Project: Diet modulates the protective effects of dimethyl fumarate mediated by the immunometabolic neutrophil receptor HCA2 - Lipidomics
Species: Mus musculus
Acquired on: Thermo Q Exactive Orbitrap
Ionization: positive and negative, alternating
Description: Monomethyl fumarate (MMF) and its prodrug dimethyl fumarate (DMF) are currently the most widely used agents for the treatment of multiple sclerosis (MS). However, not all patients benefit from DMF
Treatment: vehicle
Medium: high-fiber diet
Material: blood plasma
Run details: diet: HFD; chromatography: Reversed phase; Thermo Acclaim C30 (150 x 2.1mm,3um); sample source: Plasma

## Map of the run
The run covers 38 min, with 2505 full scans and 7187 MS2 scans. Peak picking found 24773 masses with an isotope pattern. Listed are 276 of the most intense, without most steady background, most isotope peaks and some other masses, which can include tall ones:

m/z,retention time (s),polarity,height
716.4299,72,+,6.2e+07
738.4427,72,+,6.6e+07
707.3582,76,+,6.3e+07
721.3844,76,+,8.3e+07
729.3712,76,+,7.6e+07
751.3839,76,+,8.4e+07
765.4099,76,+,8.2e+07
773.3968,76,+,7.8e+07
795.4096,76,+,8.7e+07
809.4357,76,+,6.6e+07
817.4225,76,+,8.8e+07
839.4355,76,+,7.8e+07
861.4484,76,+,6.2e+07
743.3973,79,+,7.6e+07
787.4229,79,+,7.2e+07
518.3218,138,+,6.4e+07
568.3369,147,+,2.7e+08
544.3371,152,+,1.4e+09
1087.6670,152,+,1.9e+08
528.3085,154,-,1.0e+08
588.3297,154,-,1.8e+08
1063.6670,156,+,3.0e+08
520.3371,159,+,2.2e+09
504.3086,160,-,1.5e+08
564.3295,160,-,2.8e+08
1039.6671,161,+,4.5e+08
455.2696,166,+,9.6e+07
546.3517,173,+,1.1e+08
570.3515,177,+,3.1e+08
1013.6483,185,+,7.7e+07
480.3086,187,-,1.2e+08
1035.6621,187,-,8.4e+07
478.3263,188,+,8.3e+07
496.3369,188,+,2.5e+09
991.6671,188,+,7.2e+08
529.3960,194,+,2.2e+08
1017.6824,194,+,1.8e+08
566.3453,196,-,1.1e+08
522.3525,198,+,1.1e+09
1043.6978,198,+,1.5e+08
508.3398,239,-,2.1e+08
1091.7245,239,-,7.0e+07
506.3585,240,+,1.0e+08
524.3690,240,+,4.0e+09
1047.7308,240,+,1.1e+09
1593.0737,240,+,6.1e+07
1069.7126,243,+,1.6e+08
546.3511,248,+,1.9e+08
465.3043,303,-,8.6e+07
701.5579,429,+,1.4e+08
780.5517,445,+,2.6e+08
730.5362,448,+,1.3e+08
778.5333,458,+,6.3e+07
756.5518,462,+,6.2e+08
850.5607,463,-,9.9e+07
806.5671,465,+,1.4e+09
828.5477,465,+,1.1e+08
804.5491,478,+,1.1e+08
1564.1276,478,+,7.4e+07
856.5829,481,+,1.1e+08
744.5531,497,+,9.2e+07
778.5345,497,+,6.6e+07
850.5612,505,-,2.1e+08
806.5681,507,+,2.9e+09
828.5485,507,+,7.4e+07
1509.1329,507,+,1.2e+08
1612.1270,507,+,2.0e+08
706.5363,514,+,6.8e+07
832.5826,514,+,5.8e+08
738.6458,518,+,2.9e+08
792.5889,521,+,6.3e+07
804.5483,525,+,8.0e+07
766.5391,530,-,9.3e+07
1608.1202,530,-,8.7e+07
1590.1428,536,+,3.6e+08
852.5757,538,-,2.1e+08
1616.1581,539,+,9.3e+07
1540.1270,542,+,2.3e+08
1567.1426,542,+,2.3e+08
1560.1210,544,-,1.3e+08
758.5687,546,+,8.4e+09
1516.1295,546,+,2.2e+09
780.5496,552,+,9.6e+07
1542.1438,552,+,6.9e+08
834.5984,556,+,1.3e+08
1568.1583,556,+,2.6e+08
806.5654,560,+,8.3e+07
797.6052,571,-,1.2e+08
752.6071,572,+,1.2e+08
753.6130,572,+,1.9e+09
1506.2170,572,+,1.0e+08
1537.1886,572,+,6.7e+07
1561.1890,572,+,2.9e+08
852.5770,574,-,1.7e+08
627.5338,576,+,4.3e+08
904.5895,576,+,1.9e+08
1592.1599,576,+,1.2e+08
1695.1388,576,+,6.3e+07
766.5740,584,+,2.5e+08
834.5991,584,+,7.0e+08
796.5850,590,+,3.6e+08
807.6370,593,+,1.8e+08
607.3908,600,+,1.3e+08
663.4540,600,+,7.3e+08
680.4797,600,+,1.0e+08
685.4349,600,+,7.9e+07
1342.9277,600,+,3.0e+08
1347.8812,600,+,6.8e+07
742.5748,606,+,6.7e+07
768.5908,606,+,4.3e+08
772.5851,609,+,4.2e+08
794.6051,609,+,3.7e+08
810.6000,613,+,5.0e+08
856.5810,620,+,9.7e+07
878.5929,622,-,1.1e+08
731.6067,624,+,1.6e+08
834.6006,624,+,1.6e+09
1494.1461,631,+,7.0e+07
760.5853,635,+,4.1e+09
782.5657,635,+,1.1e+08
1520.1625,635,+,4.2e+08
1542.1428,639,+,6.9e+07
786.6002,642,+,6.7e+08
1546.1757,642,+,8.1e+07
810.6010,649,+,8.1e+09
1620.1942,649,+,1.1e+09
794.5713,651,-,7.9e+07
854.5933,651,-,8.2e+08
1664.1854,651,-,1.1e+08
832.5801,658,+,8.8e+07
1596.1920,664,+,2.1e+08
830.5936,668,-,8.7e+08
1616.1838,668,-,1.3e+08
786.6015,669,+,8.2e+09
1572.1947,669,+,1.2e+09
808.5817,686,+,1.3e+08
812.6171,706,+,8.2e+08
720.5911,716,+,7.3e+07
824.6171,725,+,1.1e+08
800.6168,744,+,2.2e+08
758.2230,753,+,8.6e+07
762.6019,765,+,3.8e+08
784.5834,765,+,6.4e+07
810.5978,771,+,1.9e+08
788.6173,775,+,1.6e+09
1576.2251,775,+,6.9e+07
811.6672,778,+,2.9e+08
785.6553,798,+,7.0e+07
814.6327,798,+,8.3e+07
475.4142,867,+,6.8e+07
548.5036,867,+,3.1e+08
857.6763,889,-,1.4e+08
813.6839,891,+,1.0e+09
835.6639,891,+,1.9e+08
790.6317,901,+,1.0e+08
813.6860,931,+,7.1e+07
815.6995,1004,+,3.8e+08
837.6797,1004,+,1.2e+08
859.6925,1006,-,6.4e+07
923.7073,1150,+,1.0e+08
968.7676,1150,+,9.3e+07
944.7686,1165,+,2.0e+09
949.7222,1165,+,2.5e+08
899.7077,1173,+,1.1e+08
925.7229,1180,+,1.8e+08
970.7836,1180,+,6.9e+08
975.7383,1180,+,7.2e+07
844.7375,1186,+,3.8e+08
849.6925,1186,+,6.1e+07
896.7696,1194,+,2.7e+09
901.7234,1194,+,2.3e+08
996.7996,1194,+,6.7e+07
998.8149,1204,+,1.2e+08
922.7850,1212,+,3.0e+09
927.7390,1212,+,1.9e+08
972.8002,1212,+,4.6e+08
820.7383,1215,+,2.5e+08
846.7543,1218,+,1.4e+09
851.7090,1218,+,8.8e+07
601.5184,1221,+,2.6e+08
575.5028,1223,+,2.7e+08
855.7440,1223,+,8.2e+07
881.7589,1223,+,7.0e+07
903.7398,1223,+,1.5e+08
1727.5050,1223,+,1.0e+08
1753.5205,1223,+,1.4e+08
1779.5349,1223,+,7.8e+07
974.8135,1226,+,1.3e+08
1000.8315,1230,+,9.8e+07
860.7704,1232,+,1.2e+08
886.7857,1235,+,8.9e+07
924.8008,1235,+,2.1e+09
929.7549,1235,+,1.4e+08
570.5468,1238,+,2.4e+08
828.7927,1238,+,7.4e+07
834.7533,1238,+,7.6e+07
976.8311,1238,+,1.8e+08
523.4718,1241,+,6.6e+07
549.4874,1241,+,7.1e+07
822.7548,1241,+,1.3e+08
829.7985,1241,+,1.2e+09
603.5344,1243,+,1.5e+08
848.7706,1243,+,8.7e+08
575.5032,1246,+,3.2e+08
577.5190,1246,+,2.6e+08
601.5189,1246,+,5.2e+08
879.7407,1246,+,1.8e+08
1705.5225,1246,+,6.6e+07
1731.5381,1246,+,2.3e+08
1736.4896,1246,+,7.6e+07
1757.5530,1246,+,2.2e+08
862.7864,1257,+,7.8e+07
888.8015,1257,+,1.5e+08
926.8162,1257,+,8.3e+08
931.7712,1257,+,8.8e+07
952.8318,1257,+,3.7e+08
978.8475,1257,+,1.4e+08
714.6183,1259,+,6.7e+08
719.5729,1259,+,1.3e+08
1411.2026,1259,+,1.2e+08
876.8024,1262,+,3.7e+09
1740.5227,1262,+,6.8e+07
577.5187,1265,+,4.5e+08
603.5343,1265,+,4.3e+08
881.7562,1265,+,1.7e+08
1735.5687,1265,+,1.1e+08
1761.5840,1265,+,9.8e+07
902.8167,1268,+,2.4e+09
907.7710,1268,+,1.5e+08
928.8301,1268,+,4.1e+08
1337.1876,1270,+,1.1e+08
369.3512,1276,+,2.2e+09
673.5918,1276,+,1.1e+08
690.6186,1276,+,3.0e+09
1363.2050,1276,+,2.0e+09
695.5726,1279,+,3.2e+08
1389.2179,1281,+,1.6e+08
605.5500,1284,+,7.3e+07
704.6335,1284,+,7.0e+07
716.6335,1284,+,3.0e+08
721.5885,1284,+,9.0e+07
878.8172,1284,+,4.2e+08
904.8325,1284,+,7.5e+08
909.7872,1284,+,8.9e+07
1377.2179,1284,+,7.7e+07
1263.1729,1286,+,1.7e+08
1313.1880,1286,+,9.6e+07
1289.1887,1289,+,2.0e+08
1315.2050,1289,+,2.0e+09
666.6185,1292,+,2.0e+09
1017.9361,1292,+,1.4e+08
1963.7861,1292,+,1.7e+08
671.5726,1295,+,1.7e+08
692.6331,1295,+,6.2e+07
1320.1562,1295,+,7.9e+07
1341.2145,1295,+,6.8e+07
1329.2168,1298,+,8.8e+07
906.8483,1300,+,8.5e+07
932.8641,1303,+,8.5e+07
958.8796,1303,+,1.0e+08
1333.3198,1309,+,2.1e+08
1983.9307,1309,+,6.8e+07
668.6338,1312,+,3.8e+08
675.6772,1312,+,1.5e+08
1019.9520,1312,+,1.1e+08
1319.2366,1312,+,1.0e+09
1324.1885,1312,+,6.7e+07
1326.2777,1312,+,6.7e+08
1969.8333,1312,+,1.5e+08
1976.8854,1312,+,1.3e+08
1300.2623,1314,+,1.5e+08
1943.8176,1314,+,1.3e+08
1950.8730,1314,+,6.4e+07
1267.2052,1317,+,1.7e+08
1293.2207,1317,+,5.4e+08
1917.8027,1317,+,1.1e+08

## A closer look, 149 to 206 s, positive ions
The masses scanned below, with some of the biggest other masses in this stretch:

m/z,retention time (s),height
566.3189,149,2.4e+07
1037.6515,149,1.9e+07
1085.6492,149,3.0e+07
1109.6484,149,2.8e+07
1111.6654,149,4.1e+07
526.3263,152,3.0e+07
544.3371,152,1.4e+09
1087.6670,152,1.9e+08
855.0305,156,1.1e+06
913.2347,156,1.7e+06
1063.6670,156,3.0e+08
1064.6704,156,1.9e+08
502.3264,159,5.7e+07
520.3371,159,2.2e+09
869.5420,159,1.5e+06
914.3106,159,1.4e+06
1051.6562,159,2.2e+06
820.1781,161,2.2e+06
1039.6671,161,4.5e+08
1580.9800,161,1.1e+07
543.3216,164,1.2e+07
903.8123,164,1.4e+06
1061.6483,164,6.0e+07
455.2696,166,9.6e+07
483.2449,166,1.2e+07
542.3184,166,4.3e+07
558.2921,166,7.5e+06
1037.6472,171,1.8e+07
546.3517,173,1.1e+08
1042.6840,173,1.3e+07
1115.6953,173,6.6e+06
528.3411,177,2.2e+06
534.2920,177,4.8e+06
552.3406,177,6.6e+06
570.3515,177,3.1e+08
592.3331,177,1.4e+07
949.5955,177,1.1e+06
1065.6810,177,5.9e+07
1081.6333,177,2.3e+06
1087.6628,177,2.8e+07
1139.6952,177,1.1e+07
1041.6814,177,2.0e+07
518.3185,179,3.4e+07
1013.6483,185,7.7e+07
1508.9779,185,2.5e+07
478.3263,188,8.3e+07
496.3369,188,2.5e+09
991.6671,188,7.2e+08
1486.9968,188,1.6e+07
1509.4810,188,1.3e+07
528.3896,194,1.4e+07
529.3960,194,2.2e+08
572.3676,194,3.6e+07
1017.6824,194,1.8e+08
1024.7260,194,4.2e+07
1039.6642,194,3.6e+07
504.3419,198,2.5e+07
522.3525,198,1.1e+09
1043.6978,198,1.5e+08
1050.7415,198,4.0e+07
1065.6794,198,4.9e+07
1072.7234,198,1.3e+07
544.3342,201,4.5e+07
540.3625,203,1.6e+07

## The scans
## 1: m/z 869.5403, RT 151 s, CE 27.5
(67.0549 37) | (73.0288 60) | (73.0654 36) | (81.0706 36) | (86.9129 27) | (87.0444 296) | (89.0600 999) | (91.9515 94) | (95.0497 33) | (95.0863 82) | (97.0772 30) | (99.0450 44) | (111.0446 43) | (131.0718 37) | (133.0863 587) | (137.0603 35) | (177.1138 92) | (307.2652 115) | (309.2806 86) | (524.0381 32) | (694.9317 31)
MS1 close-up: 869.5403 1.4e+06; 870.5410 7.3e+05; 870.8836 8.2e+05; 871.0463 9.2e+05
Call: Fragments with one fitting formula: 95.0863 C7H11+, 89.0600 C4H9O2+, 87.0444 C4H7O2+, 73.0288 C3H5O2+. Commonly read as 89.0600 (polyethylene glycol unit), though other structures fit. No formula scored well. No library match.

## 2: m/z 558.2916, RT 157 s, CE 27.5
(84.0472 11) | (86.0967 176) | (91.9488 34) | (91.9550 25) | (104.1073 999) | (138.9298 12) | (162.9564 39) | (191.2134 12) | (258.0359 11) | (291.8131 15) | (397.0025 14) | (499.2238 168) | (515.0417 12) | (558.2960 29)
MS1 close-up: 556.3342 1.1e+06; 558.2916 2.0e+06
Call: A weak lead: LPC 18:2, C26H50NO7P, [M+K]+. This scan alone may not settle the call.
Peak formulas, by exact mass:
  86.0967 C5H12N+
  104.1073 C5H14NO+
  499.2238 C23H41KO7P+ loss of C3H9N
  558.2960 C26H50KNO7P+ (precursor)

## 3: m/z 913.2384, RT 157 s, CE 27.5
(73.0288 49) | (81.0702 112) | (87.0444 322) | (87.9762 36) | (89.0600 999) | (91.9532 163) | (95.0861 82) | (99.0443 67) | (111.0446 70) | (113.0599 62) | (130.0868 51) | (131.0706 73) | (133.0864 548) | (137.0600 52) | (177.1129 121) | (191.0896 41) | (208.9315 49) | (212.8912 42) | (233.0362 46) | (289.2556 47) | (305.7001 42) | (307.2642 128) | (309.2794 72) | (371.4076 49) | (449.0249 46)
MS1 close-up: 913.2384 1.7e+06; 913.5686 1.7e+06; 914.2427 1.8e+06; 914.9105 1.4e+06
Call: Fragments with one fitting formula: 95.0861 C7H11+, 89.0600 C4H9O2+, 87.0444 C4H7O2+, 81.0702 C6H9+. Commonly read as 89.0600 (polyethylene glycol unit), though other structures fit. No formula scored well. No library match. The spectrum may be mixed.

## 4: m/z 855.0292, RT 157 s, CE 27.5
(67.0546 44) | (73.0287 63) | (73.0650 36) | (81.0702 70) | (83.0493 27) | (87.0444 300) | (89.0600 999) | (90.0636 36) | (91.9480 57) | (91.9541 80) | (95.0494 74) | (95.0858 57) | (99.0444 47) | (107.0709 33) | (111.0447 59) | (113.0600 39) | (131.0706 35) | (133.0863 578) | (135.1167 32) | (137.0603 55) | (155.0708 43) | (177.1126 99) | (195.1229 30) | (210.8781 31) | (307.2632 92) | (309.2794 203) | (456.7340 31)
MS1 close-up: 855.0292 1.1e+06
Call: Fragments with one fitting formula: 95.0858 C7H11+, 89.0600 C4H9O2+, 87.0444 C4H7O2+, 81.0702 C6H9+, 73.0287 C3H5O2+. Commonly read as 89.0600 (polyethylene glycol unit), though other structures fit. No formula scored well. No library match.

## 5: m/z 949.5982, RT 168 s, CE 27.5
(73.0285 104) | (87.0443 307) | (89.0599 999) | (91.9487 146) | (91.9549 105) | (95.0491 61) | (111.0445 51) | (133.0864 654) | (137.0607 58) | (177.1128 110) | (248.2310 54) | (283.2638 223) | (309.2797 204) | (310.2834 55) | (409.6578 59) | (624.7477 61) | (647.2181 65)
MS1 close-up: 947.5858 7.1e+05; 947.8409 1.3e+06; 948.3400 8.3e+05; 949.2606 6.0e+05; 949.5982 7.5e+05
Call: Fragments with one fitting formula: 89.0599 C4H9O2+, 87.0443 C4H7O2+, 73.0285 C3H5O2+. Commonly read as 89.0599 (polyethylene glycol unit), though other structures fit. No formula scored well. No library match.

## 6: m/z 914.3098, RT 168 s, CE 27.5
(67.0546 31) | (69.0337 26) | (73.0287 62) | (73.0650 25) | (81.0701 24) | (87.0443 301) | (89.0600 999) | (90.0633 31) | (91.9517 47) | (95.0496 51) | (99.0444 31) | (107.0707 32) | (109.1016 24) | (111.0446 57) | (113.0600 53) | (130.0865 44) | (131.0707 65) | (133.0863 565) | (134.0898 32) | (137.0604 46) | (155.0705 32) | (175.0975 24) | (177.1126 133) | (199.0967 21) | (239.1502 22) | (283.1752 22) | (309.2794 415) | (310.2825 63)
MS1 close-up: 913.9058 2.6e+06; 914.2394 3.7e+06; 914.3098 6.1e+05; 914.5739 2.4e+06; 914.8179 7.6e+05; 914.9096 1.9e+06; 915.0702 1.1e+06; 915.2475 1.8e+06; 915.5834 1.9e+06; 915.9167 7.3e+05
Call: Fragments with one fitting formula: 89.0600 C4H9O2+, 87.0443 C4H7O2+, 73.0287 C3H5O2+. Commonly read as 89.0600 (polyethylene glycol unit), though other structures fit. No formula scored well. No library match. The spectrum may be mixed.

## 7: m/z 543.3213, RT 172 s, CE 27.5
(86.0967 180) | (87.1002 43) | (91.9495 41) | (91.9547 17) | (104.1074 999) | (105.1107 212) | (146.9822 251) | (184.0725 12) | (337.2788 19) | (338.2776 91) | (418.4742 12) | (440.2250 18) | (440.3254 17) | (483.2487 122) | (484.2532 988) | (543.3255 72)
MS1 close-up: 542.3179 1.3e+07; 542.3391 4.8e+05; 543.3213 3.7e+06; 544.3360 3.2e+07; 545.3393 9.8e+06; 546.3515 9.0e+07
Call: Probably LPC 18:2, C26H50NO7P, as [M+Na]+. The selected precursor is its M+1 isotope peak.

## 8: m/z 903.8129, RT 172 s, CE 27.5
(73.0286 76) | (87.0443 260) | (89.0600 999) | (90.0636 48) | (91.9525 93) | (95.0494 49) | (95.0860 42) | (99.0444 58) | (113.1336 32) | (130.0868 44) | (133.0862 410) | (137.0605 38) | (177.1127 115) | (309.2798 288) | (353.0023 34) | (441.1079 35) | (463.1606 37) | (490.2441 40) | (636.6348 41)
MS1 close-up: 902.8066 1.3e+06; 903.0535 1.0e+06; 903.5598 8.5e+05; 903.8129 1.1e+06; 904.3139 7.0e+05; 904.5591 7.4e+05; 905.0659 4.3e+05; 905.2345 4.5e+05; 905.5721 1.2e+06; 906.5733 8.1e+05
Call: Fragments with one fitting formula: 89.0600 C4H9O2+, 87.0443 C4H7O2+, 73.0286 C3H5O2+. Commonly read as 89.0600 (polyethylene glycol unit), though other structures fit. No formula scored well. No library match.

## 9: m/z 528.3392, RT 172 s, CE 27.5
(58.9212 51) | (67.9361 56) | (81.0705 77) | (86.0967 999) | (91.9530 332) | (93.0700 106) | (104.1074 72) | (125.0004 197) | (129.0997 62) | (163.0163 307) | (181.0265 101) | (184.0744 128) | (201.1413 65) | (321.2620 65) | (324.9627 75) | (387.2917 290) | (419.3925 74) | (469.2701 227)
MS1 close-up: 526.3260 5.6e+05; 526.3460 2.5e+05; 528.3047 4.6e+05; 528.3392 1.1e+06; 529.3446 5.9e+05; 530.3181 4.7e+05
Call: Neutral losses: C3H9N to 469.2701. Fragments with one fitting formula: 104.1074 C5H14NO+, 93.0700 C7H9+, 86.0967 C5H12N+, 81.0705 C6H9+. No formula scored well. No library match.

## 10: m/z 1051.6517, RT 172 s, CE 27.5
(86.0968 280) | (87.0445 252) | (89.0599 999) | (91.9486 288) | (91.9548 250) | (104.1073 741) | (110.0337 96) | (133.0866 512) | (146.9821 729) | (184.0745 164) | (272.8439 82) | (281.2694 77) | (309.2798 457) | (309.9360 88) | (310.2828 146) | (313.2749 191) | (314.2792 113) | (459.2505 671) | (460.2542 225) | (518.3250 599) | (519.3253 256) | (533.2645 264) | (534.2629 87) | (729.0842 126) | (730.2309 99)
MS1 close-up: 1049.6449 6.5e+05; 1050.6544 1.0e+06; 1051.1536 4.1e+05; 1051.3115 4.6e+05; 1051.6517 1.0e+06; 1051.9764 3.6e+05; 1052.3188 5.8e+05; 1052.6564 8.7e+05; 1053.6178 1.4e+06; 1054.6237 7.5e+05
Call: Fragments with one fitting formula: 104.1073 C5H14NO+, 89.0599 C4H9O2+, 87.0445 C4H7O2+, 86.0968 C5H12N+. Commonly read as 104.1073 (choline), 89.0599 (polyethylene glycol unit), though other structures fit. No formula scored well. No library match. The spectrum may be mixed.

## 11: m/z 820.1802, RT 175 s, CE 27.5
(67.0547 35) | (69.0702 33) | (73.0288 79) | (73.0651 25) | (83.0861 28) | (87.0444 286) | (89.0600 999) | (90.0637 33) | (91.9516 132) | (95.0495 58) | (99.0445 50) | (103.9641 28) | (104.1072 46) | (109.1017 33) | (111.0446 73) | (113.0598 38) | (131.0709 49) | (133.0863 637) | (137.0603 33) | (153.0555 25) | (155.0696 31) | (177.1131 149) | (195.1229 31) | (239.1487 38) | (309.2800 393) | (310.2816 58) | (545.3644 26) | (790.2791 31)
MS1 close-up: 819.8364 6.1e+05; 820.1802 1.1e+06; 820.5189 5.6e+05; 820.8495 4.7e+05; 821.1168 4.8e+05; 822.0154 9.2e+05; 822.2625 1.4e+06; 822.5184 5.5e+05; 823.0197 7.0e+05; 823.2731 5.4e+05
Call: Fragments with one fitting formula: 89.0600 C4H9O2+, 87.0444 C4H7O2+, 73.0288 C3H5O2+. Commonly read as 89.0600 (polyethylene glycol unit), though other structures fit. No formula scored well. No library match. The spectrum may be mixed.

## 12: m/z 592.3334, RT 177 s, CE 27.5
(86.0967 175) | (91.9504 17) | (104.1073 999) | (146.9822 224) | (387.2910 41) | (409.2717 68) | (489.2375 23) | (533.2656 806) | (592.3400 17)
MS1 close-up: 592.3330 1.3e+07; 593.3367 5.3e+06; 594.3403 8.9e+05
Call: A weak lead: LPC 22:5, C30H52NO7P, [M+Na]+.
Peak formulas, by exact mass:
  86.0967 C5H12N+
  104.1073 C5H14NO+
  146.9822 C2H5NaO4P+
  533.2656 C27H43NaO7P+ loss of C3H9N
  592.3400 C30H52NNaO7P+ (precursor)

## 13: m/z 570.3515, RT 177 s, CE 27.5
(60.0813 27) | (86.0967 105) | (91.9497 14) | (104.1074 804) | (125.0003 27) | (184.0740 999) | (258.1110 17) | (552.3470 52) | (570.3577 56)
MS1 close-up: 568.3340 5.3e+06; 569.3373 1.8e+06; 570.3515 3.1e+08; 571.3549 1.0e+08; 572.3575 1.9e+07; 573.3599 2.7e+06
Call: Elutes with scan 12, and the two masses fit one molecule, C30H52NO7P, as [M+Na]+ there and [M+H]+ here. So this ion is probably C30H53NO7P+.
Peak formulas, by exact mass:
  86.0967 C5H12N+
  104.1074 C5H14NO+
  184.0740 C5H15NO4P+
  552.3470 C30H51NO6P+ loss of H2O
  570.3577 C30H53NO7P+ (precursor)

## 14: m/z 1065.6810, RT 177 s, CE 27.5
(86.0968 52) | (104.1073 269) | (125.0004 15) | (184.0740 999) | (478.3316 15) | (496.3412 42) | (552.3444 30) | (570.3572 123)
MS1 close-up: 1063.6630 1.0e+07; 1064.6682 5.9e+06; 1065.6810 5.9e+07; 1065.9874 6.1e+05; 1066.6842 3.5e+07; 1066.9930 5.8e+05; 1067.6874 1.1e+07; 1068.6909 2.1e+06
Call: A weak lead: LPC 18:1, C26H52NO7P, [2M+Na]+. Another ion of the same compound would help confirm this.
Peak formulas, by exact mass:
  86.0968 C5H12N+
  104.1073 C5H14NO+

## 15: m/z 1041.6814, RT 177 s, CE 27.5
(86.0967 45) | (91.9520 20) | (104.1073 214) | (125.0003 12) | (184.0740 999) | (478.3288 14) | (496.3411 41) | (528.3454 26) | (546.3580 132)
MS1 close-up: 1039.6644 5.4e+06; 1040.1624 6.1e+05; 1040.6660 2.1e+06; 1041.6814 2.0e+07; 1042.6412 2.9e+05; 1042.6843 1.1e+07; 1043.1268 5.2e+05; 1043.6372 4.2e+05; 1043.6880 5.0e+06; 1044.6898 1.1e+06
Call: Best ion formula, uncertain: C52H101N2O14P2+. The selected precursor is its M+2 isotope peak.

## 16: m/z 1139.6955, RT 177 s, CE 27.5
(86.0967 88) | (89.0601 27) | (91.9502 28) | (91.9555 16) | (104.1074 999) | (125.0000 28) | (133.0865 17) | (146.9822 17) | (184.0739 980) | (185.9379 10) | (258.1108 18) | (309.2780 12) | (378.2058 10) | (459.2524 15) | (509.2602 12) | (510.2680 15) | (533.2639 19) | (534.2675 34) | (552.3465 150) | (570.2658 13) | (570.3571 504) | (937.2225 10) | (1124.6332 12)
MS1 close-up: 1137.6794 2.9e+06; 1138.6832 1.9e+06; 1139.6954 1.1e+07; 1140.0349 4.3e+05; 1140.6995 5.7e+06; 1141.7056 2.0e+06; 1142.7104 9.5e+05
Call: Appears at about the same time as scan 12, and the two masses fit one molecule, C30H52NO7P, as [M+Na]+ there and [2M+H]+ here. That would make the ion C60H105N2O14P2+.
Peak formulas, by exact mass:
  86.0967 C5H12N+
  104.1074 C5H14NO+
  184.0739 C5H15NO4P+

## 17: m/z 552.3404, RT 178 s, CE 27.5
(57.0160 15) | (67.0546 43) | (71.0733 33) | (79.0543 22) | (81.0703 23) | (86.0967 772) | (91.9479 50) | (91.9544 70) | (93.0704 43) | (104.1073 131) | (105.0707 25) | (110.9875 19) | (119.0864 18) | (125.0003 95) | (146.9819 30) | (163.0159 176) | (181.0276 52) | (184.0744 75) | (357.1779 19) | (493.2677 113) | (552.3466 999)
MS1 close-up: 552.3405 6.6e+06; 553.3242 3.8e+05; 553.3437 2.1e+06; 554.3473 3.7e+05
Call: Neutral losses: C3H9N to 493.2677. Fragments with one fitting formula: 104.1073 C5H14NO+, 93.0704 C7H9+, 86.0967 C5H12N+, 67.0546 C5H7+. Commonly read as 104.1073 (choline), though other structures fit. No formula scored well. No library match.

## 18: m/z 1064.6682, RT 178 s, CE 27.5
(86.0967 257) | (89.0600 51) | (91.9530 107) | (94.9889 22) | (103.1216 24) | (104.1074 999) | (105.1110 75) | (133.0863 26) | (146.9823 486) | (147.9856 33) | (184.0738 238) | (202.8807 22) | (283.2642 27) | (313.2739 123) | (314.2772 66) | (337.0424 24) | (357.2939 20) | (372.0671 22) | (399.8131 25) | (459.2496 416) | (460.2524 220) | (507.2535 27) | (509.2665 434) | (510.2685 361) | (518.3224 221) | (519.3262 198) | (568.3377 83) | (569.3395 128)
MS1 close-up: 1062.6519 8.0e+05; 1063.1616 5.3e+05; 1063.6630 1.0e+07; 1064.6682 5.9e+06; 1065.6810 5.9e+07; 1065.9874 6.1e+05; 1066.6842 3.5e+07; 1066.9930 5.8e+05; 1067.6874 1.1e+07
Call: Fragments with one fitting formula: 104.1074 C5H14NO+, 89.0600 C4H9O2+, 86.0967 C5H12N+. Commonly read as 104.1074 (choline), though other structures fit. No formula scored well. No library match.

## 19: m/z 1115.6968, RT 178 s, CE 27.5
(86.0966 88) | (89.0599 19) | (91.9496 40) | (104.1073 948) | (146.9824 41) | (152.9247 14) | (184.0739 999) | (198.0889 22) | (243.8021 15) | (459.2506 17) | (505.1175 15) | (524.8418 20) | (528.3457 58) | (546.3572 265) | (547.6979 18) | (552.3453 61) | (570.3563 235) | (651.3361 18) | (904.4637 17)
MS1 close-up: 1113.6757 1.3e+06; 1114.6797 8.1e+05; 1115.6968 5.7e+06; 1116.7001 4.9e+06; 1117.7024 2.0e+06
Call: Best ion formula, uncertain: C56H104N2NaO14P2+. The selected precursor is its M+2 isotope peak.

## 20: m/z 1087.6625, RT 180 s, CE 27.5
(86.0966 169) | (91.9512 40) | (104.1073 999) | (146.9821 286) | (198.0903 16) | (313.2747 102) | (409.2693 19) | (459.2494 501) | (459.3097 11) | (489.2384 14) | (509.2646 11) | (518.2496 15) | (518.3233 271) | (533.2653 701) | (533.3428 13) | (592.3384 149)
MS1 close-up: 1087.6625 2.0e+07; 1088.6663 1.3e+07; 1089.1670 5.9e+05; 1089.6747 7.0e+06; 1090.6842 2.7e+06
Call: Fragments with one fitting formula: 104.1073 C5H14NO+, 86.0966 C5H12N+. Commonly read as 104.1073 (choline), 86.0966 (leucine or isoleucine immonium), though other structures fit. No formula scored well. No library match.

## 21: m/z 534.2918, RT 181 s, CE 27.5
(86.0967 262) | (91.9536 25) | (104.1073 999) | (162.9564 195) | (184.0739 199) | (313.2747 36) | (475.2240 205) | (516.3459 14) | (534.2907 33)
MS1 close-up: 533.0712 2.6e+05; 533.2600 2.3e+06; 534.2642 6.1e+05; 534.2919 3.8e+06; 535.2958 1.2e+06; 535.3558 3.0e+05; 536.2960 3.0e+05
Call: A weak lead: LPC 16:0, C24H50NO7P, [M+K]+. Another ion of the same compound would help confirm this.
Peak formulas, by exact mass:
  86.0967 C5H12N+
  104.1073 C5H14NO+
  162.9564 C2H5KO4P+
  475.2240 C21H41KO7P+ loss of C3H9N

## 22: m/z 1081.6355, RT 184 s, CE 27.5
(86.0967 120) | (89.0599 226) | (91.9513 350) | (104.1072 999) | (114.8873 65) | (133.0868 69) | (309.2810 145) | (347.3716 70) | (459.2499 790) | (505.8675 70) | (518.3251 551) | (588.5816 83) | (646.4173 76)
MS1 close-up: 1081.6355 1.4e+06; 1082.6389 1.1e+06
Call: Fragments with one fitting formula: 104.1072 C5H14NO+, 89.0599 C4H9O2+, 86.0967 C5H12N+. Commonly read as 104.1072 (choline), 89.0599 (polyethylene glycol unit), though other structures fit. No formula scored well. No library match.

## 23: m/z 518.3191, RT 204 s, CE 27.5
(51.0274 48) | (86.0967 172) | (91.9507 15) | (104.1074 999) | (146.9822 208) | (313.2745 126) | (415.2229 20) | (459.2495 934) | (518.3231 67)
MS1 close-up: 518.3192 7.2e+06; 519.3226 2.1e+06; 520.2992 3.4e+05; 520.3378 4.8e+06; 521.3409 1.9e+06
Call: This mass peaks at the same time as that of scan 21, and the two masses fit one molecule, C24H50NO7P, as [M+K]+ there and [M+Na]+ here. Lipid LPC 16:0 (C24H50NO7P, [M+Na]+), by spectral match.
Peak formulas, by exact mass:
  86.0967 C5H12N+
  104.1074 C5H14NO+
  146.9822 C2H5NaO4P+
  313.2745 C19H37O3+
  415.2229 C19H37NaO6P+
  459.2495 C21H41NaO7P+ loss of C3H9N
  518.3231 C24H50NNaO7P+ (precursor)

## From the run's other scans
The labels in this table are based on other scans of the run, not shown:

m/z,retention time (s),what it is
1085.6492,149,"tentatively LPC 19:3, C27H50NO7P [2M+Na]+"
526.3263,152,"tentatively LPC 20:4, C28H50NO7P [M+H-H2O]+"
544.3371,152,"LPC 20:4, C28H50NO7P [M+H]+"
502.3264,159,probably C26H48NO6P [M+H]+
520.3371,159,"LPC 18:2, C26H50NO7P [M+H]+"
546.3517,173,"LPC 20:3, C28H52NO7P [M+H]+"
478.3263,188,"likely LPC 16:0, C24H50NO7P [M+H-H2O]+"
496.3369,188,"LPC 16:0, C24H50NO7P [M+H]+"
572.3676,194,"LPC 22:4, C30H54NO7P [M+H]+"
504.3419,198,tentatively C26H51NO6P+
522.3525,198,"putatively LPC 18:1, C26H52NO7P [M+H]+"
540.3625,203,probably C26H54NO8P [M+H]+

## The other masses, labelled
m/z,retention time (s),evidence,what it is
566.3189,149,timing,probably [M+Na]+ of the molecule that gives 544.3371 (LPC 20:4)
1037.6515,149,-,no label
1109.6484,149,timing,probably [2M+Na]+ of the molecule that gives 544.3371 (LPC 20:4)
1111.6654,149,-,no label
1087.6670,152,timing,probably [2M+H]+ of the molecule that gives 544.3371 (LPC 20:4)
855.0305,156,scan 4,no label
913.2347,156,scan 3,no label
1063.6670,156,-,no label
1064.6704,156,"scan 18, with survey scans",probably an isotope peak of 1063.6670
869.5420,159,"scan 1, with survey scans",probably an isotope peak of 869.2066
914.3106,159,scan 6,no label
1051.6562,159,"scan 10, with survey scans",probably an isotope peak of 1050.6533
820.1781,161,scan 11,no label
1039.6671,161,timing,probably [2M+H]+ of the molecule that gives 520.3371 (LPC 18:2)
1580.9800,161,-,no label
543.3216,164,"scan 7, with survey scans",probably an isotope peak of 542.3184
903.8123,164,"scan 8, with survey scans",probably an isotope peak of 903.3090
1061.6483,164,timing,probably [2M+Na]+ of the molecule that gives 558.2921 (tentatively LPC 18:2)
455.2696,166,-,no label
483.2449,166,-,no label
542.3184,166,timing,probably [M+Na]+ of the molecule that gives 558.2921 (tentatively LPC 18:2)
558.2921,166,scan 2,"tentatively LPC 18:2, C26H50NO7P [M+K]+"
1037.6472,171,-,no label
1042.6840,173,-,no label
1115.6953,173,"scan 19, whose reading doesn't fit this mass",no label
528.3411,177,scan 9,no label
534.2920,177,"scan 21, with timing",probably [M+K]+ of the molecule that gives 518.3185 (putatively LPC 16:0)
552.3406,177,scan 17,no label
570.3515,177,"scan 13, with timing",probably [M+H]+ of the molecule that gives 592.3331 (tentatively LPC 22:5)
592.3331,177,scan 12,"tentatively LPC 22:5, C30H52NO7P [M+Na]+"
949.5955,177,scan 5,no label
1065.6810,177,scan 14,"tentatively LPC 18:1, C26H52NO7P [2M+Na]+"
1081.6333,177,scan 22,no label
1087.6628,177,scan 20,no label
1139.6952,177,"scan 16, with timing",probably [2M+H]+ of the molecule that gives 592.3331 (tentatively LPC 22:5)
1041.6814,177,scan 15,perhaps an isotope peak of C52H101N2O14P2+
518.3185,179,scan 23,"putatively LPC 16:0, C24H50NO7P [M+Na]+"
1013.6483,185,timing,probably [2M+Na]+ of the molecule that gives 518.3185 (putatively LPC 16:0)
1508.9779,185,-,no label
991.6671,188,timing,probably [2M+H]+ of the molecule that gives 496.3369 (LPC 16:0)
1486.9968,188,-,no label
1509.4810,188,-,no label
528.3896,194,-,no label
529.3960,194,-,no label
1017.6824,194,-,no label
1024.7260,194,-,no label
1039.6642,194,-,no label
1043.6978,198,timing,probably [2M+H]+ of the molecule that gives 522.3525 (putatively LPC 18:1)
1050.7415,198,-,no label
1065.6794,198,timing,probably [2M+Na]+ of the molecule that gives 522.3525 (putatively LPC 18:1)
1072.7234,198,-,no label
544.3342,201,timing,probably [M+Na]+ of the molecule that gives 522.3525 (putatively LPC 18:1)

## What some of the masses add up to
- At 152 s, 4 masses probably come from one molecule, LPC 20:4 (C28H50NO7P): 544.3371 [M+H]+, 566.3189 [M+Na]+, 1087.6670 [2M+H]+ and 1109.6484 [2M+Na]+.
- At 159 s, 2 masses probably come from one molecule, LPC 18:2 (C26H50NO7P): 520.3371 [M+H]+ and 1039.6671 [2M+H]+.
- At 166 s, 3 masses probably come from one molecule, tentatively LPC 18:2 (C26H50NO7P): 558.2921 [M+K]+, 542.3184 [M+Na]+ and 1061.6483 [2M+Na]+.
- At 177 s, 3 masses probably come from one molecule, tentatively LPC 22:5 (C30H52NO7P): 592.3331 [M+Na]+, 570.3515 [M+H]+ and 1139.6952 [2M+H]+.
- At 179 s, 3 masses probably come from one molecule, putatively LPC 16:0 (C24H50NO7P): 518.3185 [M+Na]+, 534.2920 [M+K]+ and 1013.6483 [2M+Na]+.
- At 188 s, 2 masses probably come from one molecule, LPC 16:0 (C24H50NO7P): 496.3369 [M+H]+ and 991.6671 [2M+H]+.
- At 198 s, 4 masses probably come from one molecule, putatively LPC 18:1 (C26H52NO7P): 522.3525 [M+H]+, 544.3342 [M+Na]+, 1043.6978 [2M+H]+ and 1065.6794 [2M+Na]+.